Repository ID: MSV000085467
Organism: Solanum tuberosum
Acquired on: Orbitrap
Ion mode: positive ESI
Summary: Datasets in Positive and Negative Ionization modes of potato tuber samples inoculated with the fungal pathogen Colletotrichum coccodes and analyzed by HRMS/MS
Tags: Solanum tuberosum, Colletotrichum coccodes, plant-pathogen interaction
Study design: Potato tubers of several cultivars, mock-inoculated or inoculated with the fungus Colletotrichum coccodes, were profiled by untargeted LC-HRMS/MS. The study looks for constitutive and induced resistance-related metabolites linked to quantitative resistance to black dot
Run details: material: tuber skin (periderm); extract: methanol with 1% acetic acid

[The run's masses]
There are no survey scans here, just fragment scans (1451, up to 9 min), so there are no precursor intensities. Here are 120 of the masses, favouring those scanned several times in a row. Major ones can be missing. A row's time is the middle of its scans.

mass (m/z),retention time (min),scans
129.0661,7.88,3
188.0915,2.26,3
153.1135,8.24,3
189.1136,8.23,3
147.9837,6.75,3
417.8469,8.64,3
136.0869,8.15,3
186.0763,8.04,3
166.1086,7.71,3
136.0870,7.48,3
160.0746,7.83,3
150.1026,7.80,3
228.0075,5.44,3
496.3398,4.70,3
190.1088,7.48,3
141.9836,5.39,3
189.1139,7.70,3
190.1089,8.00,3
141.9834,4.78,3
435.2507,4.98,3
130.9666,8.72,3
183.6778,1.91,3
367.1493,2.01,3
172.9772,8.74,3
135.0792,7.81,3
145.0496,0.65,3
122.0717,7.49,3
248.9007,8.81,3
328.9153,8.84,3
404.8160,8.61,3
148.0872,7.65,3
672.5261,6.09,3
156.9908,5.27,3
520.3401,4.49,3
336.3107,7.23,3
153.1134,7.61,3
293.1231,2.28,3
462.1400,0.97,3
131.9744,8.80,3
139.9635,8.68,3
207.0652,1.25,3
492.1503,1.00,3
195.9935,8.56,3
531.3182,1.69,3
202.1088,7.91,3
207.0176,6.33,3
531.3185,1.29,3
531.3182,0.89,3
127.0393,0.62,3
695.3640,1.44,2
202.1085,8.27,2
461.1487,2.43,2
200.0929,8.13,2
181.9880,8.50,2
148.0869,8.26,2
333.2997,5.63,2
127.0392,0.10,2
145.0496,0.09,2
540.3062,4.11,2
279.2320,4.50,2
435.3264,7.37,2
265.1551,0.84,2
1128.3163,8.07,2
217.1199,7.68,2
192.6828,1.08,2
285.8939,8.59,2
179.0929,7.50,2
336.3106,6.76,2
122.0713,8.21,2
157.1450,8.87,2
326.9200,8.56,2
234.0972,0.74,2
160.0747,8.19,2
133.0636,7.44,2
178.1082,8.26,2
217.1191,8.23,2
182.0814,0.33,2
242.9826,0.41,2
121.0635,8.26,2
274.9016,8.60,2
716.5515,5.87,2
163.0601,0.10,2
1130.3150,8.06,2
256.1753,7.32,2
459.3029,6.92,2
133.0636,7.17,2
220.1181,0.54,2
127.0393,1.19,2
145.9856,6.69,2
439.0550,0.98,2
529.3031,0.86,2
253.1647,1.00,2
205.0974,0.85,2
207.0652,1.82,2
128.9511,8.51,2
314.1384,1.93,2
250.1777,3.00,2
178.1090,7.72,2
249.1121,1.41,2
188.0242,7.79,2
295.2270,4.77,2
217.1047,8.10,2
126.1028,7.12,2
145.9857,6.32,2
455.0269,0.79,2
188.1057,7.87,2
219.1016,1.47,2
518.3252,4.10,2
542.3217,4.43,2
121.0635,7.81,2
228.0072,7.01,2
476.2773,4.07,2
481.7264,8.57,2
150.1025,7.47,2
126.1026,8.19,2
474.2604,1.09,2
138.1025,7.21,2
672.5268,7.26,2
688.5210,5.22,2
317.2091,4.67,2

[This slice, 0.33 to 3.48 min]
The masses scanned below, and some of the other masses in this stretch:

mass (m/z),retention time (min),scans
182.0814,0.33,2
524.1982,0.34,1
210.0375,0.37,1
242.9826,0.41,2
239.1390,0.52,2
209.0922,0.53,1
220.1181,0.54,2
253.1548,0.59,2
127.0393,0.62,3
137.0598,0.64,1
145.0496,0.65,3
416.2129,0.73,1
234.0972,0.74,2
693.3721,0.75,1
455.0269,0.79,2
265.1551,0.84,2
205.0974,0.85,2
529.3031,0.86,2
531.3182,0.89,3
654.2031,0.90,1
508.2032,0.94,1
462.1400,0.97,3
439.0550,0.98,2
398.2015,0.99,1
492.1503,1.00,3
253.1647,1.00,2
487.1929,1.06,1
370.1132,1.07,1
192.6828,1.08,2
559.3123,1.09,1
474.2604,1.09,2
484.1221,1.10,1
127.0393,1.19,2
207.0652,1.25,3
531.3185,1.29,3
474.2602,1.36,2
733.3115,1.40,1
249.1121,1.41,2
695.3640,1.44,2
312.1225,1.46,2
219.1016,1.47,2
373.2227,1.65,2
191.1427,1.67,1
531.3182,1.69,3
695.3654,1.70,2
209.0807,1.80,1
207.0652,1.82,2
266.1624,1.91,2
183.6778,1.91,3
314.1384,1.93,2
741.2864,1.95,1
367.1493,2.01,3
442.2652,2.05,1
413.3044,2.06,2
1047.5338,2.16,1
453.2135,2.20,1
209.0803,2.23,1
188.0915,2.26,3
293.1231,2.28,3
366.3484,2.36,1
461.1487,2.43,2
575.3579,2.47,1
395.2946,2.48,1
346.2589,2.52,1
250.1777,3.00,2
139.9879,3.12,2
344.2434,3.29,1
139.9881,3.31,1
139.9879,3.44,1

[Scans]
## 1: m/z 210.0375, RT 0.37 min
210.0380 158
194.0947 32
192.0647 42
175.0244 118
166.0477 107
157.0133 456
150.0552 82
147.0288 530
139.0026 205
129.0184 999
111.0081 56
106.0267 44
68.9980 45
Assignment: Ion formula C7H9NNaO5+; adduct and structure open. Class: Carboxylic acids and derivatives. Another ion of the same compound would help confirm this.
Peak formulas, by exact mass:
  68.9980 C3HO2+
  106.0267 C4H5NNaO+
  111.0081 C5H3O3+ (C2H6NNaO2 lost)
  129.0184 C5H5O4+ (C2H4NNaO lost)
  147.0288 C5H7O5+ (C2H2NNa lost)
  157.0133 C6H5O5+ (CH4NNa lost)
  166.0477 C6H9NNaO3+ (CO2 lost)
  210.0380 C7H9NNaO5+ (precursor)

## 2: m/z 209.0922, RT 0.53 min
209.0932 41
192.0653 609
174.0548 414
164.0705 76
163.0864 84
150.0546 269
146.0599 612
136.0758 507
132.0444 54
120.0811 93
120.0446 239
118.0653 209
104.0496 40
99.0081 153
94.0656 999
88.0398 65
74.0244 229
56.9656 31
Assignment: Level 2: Kynurenine | C10H12N2O3 | [M+H]+ | Nc1ccccc1C(=O)CC(N)C(=O)O Stereochemistry is not determined.
Peak formulas, by exact mass:
  74.0244 C2H4NO2+
  88.0398 C3H6NO2+
  94.0656 C6H8N+ (*c1ccccc1N)
  99.0081 C4H3O3+
  104.0496 C7H6N+
  118.0653 C8H8N+ (C2H5NO3 lost)
  120.0446 C7H6NO+ (*C(=O)c1ccccc1N)
  132.0444 C8H6NO+ (C2H7NO2 lost)
  136.0758 C8H10NO+ (*CC(=O)c1ccccc1N)
  146.0599 C9H8NO+ (CH5NO2 lost)
  150.0546 C8H8NO2+ (C2H5NO lost)
  163.0864 C9H11N2O+ (CH2O2 lost)
  164.0705 C9H10NO2+ (CH3NO lost)
  174.0548 C10H8NO2+ (H2O + NH3 lost)
  192.0653 C10H10NO3+ (NH3 lost)
  209.0932 C10H13N2O3+ (precursor)

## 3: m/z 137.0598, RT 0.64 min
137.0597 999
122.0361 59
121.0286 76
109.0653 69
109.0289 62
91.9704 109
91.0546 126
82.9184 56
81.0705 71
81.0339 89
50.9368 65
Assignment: Likely formula C8H8O2 ([M+H]+, ion C8H9O2+).
Structure candidates for C8H8O2 [M+H]+, most likely first:
  Benzodioxan, c1ccc2c(c1)OCCO2, p=0.31
  Phenylacetic acid, O=C(O)Cc1ccccc1, p=0.07
  not listed, p=0.62
Peak formulas, by exact mass:
  81.0339 C5H5O+ (C3H4O lost)
  81.0705 C6H9+ (C2O2 lost)
  91.0546 C7H7+ (CH2O2 lost)
  109.0289 C6H5O2+ (C2H4 lost)
  109.0653 C7H9O+ (CO lost)
  121.0286 C7H5O2+ (CH4 lost)
  122.0361 C7H6O2+•
  137.0597 C8H9O2+ (precursor)

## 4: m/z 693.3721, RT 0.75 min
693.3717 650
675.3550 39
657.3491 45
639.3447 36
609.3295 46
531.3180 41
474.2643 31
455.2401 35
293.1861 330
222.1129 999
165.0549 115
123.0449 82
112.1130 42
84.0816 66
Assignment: Likely formula C34H52N4O11 ([M+H]+, ion C34H53N4O11+). Class: Phenols.
Peak formulas, by exact mass:
  84.0816 C5H10N+
  112.1130 C7H14N+
  123.0449 C7H7O2+
  165.0549 C9H9O3+
  222.1129 C12H16NO3+
  293.1861 C16H25N2O3+
  657.3491 C34H49N4O9+ (2 H2O lost)
  693.3717 C34H53N4O11+ (precursor)

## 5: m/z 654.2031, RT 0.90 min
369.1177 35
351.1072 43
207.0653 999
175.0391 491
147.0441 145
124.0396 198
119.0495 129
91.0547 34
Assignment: Tentative composition C29H36NO16+.
Peak formulas, by exact mass:
  119.0495 C8H7O+
  124.0396 C6H6NO2+
  147.0441 C9H7O2+
  175.0391 C10H7O3+
  207.0653 C11H11O4+
  351.1072 C17H19O8+

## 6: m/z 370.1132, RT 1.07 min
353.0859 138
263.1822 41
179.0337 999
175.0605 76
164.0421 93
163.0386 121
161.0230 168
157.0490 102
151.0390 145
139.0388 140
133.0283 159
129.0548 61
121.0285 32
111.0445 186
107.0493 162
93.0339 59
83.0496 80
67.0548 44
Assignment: Likely formula C16H16O9 ([M+NH4]+, ion C16H20NO9+).
Structure candidates for C16H16O9 [M+NH4]+, most likely first:
  Chlorogenoquinone (Not validated), O=C(C=CC1=CC(=O)C(=O)C=C1)OC1CC(O)(C(=O)O)CC(O)C1O, p=0.18
  not listed, p=0.82
Peak formulas, by exact mass:
  67.0548 C5H7+
  83.0496 C5H7O+
  93.0339 C6H5O+
  107.0493 C7H7O+
  111.0445 C6H7O2+
  129.0548 C6H9O3+
  133.0283 C8H5O2+
  139.0388 C7H7O3+
  151.0390 C8H7O3+
  157.0490 C7H9O4+
  161.0230 C9H5O3+
  163.0386 C9H7O3+
  175.0605 C7H11O5+
  179.0337 C9H7O4+

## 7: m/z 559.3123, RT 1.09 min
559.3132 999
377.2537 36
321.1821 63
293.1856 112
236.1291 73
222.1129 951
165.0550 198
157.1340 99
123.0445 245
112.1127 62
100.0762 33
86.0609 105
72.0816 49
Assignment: Level 3: related to the [M+H]+ ion of Kukoamine B, NCCCN(CCCCNCCCNC(=O)CCc1ccc(O)c(O)c1)C(=O)CCc1ccc(O)c(O)c1, with +CO (+27.9949 Da). (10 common, 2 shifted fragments) Likely C29H42N4O7, observed as [M+H]+. The scaffold is a hypothesis.
Peak formulas, by exact mass:
  72.0816 C4H10N+
  86.0609 C4H8NO+
  100.0762 C5H10NO+
  112.1127 C7H14N+
  123.0445 C7H7O2+
  157.1340 C8H17N2O+
  165.0550 C9H9O3+
  222.1129 C12H16NO3+
  293.1856 C16H25N2O3+
  321.1821 C17H25N2O4+
  559.3132 C29H43N4O7+ (precursor)

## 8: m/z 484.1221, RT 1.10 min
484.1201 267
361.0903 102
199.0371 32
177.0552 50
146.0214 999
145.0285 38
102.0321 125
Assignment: Likely formula C22H23NO10 ([M+Na]+, ion C22H23NNaO10+).
Peak formulas, by exact mass:
  102.0321 C5H5NNa+
  146.0214 C6H5NNaO2+
  177.0552 C10H9O3+
  361.0903 C16H18NaO8+
  484.1201 C22H23NNaO10+ (precursor)

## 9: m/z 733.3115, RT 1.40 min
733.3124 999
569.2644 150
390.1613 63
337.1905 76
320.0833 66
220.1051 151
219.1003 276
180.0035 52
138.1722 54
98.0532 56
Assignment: Formula only (level 4): C36H41FN8O8, [M+H]+.
Peak formulas, by exact mass:
  220.1051 C6H14N5O4+
  733.3124 C36H42FN8O8+ (precursor)

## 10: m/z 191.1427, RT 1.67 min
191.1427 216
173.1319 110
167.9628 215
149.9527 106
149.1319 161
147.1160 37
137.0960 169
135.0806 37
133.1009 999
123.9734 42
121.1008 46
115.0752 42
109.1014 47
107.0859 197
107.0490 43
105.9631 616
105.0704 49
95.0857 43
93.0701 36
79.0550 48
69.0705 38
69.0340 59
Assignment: Ion formula C13H19O+; adduct and structure open.
Structure candidates, most likely first:
  CC1=CC(=O)CC(C)(C)C1C=CC(C)O as [M+H-H2O]+, p=0.06
  4-(2,6,6-Trimethylcyclohexa-1,3-dienyl)but-3-en-2-one, CC(=O)C=CC1=C(C)C=CCC1(C)C as [M+H]+, p=0.05
  CC(=O)C=CC1C(C)=CCC(O)C1(C)C as [M+H-H2O]+, p=0.04
  Megastigmatrienone, C=CC=CC1C(C)=CC(=O)CC1(C)C as [M+H]+, p=0.03
  not listed, p=0.82
Peak formulas, by exact mass:
  69.0340 C4H5O+
  79.0550 C6H7+
  95.0857 C7H11+ (C6H8O lost)
  105.0704 C8H9+ (C5H10O lost)
  107.0490 C7H7O+ (C6H12 lost)
  107.0859 C8H11+ (C5H8O lost)
  109.1014 C8H13+ (C5H6O lost)
  121.1008 C9H13+ (C4H6O lost)
  133.1009 C10H13+ (C3H6O lost)
  137.0960 C9H13O+ (C4H6 lost)
  149.1319 C11H17+ (C2H2O lost)
  173.1319 C13H17+ (H2O lost)
  191.1427 C13H19O+ (precursor)

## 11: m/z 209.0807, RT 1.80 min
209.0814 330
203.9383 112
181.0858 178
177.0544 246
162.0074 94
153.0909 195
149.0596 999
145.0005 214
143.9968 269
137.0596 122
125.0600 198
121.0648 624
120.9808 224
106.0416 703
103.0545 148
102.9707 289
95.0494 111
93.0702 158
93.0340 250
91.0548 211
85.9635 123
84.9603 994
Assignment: Ion formula C11H13O4+; adduct and structure open.
Peak formulas, by exact mass:
  91.0548 C7H7+
  93.0340 C6H5O+
  93.0702 C7H9+
  95.0494 C6H7O+
  103.0545 C8H7+
  106.0416 C7H6O+•
  121.0648 C8H9O+ (C3H4O3 lost)
  125.0600 C7H9O2+ (C4H4O2 lost)
  137.0596 C8H9O2+ (C3H4O2 lost)
  149.0596 C9H9O2+ (C2H4O2 lost)
  153.0909 C9H13O2+ (C2O2 lost)
  177.0544 C10H9O3+ (CH4O lost)
  181.0858 C10H13O3+ (CO lost)
  209.0814 C11H13O4+ (precursor)

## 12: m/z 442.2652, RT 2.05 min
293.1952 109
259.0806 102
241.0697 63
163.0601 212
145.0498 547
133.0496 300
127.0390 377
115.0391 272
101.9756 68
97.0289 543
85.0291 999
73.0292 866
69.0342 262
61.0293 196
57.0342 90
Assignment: Putatively 2-octoxy-6-[[(2S,3R,4S,5R)-3,4,5-trihydroxyoxan-2-yl]oxymethyl]oxane-3,4,5-triol (C19H36O10, [M+NH4]+): CCCCCCCCOC1OC(COC2OCC(O)C(O)C2O)C(O)C(O)C1O A positional isomer or stereoisomer could give the same spectrum.
Peak formulas, by exact mass:
  57.0342 C3H5O+
  61.0293 C2H5O2+
  69.0342 C4H5O+
  73.0292 C3H5O2+
  85.0291 C4H5O2+
  97.0289 C5H5O2+
  115.0391 C5H7O3+
  127.0390 C6H7O3+
  133.0496 C5H9O4+
  145.0498 C6H9O4+
  163.0601 C6H11O5+

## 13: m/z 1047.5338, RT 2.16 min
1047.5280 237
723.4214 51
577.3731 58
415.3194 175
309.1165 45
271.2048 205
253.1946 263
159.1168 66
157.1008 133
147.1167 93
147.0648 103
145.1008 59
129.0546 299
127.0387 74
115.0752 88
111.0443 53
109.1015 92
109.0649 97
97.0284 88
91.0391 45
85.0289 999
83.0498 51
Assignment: Ion formula C51H83O22+; adduct and structure open.
Peak formulas, by exact mass:
  83.0498 C5H7O+
  85.0289 C4H5O2+
  91.0391 C3H7O3+
  97.0284 C5H5O2+
  109.0649 C7H9O+
  109.1015 C8H13+
  111.0443 C6H7O2+
  115.0752 C6H11O2+
  127.0387 C6H7O3+
  129.0546 C6H9O3+
  145.1008 C11H13+
  147.0648 C6H11O4+
  147.1167 C11H15+
  157.1008 C12H13+
  159.1168 C12H15+
  253.1946 C19H25+
  577.3731 C33H53O8+
  1047.5280 C51H83O22+ (precursor)

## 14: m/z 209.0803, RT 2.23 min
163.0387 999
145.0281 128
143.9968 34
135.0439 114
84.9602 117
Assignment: Level 2: Ethyl caffeate | C11H12O4 | [M+H]+ | CCOC(=O)C=Cc1ccc(O)c(O)c1.
Peak formulas, by exact mass:
  135.0439 C8H7O2+ (*C=Cc1ccc(O)c(O)c1)
  145.0281 C9H5O2+
  163.0387 C9H7O3+ caffeoyl acylium

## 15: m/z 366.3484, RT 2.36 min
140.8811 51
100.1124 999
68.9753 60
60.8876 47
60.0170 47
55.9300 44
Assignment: Tentative formulas, best first: C22H44N3O+, score 0.25. By mass alone: 100.1124 C6H14N+.

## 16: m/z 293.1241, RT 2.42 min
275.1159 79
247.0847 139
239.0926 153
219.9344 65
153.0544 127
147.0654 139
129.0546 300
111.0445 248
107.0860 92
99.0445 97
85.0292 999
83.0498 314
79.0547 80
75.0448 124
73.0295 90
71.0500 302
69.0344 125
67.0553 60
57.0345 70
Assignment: Tentative composition C12H21O8+. A better scan would help confirm this.
Peak formulas, by exact mass:
  57.0345 C3H5O+
  67.0553 C5H7+
  69.0344 C4H5O+
  71.0500 C4H7O+
  73.0295 C3H5O2+
  75.0448 C3H7O2+
  79.0547 C6H7+
  83.0498 C5H7O+
  85.0292 C4H5O2+
  99.0445 C5H7O2+
  107.0860 C8H11+
  111.0445 C6H7O2+
  129.0546 C6H9O3+
  147.0654 C6H11O4+
  153.0544 C8H9O3+
  239.0926 C12H15O5+ (3 H2O lost)

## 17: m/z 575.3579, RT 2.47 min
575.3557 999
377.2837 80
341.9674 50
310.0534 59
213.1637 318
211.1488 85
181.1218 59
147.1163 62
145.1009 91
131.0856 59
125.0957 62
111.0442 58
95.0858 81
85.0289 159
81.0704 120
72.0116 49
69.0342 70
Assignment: Tentative composition C33H51O8+. A better scan would help confirm this.
Peak formulas, by exact mass:
  69.0342 C4H5O+
  81.0704 C6H9+
  85.0289 C4H5O2+
  95.0858 C7H11+
  111.0442 C6H7O2+
  125.0957 C8H13O+
  131.0856 C10H11+
  145.1009 C11H13+
  147.1163 C11H15+
  181.1218 C11H17O2+
  211.1488 C16H19+
  213.1637 C16H21+
  377.2837 C27H37O+
  575.3557 C33H51O8+ (precursor)

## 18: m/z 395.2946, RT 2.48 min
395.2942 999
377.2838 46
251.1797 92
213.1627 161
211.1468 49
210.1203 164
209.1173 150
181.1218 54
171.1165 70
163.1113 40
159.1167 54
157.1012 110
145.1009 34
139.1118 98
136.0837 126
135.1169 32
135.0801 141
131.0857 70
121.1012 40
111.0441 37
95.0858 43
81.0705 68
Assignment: Tentative composition C27H39O2+. Another ion of the same compound would help confirm this.
Peak formulas, by exact mass:
  81.0705 C6H9+
  95.0858 C7H11+
  111.0441 C6H7O2+
  121.1012 C9H13+
  131.0857 C10H11+
  135.0801 C9H11O+
  135.1169 C10H15+
  139.1118 C9H15O+
  145.1009 C11H13+
  157.1012 C12H13+
  159.1167 C12H15+
  163.1113 C11H15O+
  171.1165 C13H15+
  181.1218 C11H17O2+
  251.1797 C19H23+
  377.2838 C27H37O+ (H2O lost)
  395.2942 C27H39O2+ (precursor)

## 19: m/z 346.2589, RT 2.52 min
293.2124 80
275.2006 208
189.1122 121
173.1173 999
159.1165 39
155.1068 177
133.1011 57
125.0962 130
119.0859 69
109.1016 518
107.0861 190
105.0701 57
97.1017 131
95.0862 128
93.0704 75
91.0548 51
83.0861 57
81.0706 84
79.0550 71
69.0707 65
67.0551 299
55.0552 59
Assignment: Likely formula C18H32O5 ([M+NH4]+, ion C18H36NO5+).
Peak formulas, by exact mass:
  55.0552 C4H7+
  67.0551 C5H7+
  69.0707 C5H9+
  79.0550 C6H7+
  81.0706 C6H9+
  83.0861 C6H11+
  91.0548 C7H7+
  93.0704 C7H9+
  95.0862 C7H11+
  97.1017 C7H13+
  105.0701 C8H9+
  107.0861 C8H11+
  109.1016 C8H13+
  119.0859 C9H11+
  125.0962 C8H13O+
  133.1011 C10H13+
  155.1068 C9H15O2+
  173.1173 C9H17O3+
  189.1122 C9H17O4+
  275.2006 C18H27O2+
  293.2124 C18H29O3+ (2 H2O + NH3 lost)

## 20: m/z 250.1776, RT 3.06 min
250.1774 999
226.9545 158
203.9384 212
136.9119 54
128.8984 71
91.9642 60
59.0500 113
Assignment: Ion formula C13H25NNaO2+; adduct and structure open. Another ion of the same compound would help confirm this.

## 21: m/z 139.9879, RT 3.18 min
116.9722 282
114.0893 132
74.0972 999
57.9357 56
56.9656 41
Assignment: Reads as inorganic or metal-containing ion. A better scan would help confirm this.

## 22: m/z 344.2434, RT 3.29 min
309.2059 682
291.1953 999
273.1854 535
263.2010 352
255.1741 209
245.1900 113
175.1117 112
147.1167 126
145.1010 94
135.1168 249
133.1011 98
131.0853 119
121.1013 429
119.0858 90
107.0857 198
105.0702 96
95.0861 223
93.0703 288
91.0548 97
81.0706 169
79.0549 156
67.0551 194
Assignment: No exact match. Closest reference: alprostadil, CCCCCC(O)C=CC1C(O)CC(=O)C1CCCCCCC(=O)O ([M+NH4]+ 372.2744), shifted by -28.0313 (-C2H4). 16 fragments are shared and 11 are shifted. So [M+NH4]+ of C18H30O5. The scaffold is a hypothesis.
Peak formulas, by exact mass:
  67.0551 C5H7+
  79.0549 C6H7+
  81.0706 C6H9+
  91.0548 C7H7+
  93.0703 C7H9+
  95.0861 C7H11+
  105.0702 C8H9+
  107.0857 C8H11+
  119.0858 C9H11+
  121.1013 C9H13+
  131.0853 C10H11+
  133.1011 C10H13+
  135.1168 C10H15+
  145.1010 C11H13+
  175.1117 C12H15O+
  245.1900 C17H25O+
  255.1741 C18H23O+
  263.2010 C17H27O2+
  273.1854 C18H25O2+
  291.1953 C18H27O3+ (2 H2O + NH3 lost)
  309.2059 C18H29O4+ (H2O + NH3 lost)

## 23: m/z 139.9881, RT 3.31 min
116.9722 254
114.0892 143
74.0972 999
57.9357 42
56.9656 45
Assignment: Reads as inorganic or metal-containing ion. A better scan would help confirm this.

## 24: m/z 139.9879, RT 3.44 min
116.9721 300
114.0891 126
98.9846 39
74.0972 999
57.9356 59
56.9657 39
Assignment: Reads as inorganic or metal-containing ion. A better scan would help confirm this.

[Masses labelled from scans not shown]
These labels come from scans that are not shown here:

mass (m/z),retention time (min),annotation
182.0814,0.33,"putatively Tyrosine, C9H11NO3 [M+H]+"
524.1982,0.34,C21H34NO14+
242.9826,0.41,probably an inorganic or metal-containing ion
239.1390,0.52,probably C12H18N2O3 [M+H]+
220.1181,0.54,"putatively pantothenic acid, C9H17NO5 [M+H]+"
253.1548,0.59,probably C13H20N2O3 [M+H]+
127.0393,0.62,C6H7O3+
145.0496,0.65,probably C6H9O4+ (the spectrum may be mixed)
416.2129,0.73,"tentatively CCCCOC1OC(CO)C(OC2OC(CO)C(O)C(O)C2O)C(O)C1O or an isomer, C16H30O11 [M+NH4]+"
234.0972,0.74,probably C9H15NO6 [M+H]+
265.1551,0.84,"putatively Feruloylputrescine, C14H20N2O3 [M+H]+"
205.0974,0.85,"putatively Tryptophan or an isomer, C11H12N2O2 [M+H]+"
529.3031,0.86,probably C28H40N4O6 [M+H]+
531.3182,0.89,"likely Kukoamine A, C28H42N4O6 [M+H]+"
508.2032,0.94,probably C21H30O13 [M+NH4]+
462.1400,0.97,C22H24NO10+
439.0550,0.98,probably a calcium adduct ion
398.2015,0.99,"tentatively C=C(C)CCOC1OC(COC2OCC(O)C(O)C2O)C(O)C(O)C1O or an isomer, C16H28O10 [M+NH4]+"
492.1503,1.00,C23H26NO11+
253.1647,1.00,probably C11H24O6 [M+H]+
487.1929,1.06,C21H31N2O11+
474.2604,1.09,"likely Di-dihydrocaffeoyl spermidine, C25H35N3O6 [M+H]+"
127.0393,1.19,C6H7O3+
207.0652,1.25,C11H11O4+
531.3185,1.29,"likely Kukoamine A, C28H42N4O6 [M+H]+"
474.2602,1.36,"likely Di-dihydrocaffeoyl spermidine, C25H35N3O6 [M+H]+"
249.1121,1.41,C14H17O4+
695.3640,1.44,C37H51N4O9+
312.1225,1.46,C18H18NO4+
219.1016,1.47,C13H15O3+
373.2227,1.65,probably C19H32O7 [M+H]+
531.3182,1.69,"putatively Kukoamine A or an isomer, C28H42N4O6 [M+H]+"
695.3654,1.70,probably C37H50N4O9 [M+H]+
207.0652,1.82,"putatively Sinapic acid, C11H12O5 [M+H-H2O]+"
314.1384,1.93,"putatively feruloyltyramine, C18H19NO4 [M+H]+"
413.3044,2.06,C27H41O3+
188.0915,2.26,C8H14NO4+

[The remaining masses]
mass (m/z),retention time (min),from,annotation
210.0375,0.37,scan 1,probably C7H9NNaO5+
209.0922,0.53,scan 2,"putatively Kynurenine, C10H12N2O3 [M+H]+"
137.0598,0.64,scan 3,probably C8H8O2 [M+H]+
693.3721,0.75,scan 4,probably C34H52N4O11 [M+H]+
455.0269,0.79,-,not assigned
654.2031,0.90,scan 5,tentatively C29H36NO16+
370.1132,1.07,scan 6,probably C16H16O9 [M+NH4]+
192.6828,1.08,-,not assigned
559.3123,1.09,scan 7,probably C29H42N4O7 [M+H]+
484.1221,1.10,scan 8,probably C22H23NO10 [M+Na]+
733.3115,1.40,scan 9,probably C36H41FN8O8 [M+H]+
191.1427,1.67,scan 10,C13H19O+
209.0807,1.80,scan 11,C11H13O4+
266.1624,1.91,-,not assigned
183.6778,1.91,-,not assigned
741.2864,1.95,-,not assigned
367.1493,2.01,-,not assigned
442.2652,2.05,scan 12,"putatively 2-octoxy-6-[[(2S,3R,4S,5R)-3,4,5-trihydroxyoxan-2-yl]oxymethyl]oxane-3,4,5-triol or an isomer, C19H36O10 [M+NH4]+"
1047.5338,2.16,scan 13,C51H83O22+
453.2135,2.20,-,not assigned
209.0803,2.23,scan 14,"putatively Ethyl caffeate, C11H12O4 [M+H]+"
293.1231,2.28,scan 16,tentatively C12H21O8+
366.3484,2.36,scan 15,not assigned
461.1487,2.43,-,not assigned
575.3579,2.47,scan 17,tentatively C33H51O8+
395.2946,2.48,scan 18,tentatively C27H39O2+
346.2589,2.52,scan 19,probably C18H32O5 [M+NH4]+
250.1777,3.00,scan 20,probably C13H25NNaO2+
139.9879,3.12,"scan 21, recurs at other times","probably an inorganic or metal-containing ion (perhaps background, or a peak's tail)"
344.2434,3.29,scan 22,probably C18H30O5 [M+NH4]+
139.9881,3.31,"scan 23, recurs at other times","probably an inorganic or metal-containing ion (perhaps background, or a peak's tail)"
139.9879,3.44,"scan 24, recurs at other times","probably an inorganic or metal-containing ion (perhaps background, or a peak's tail)"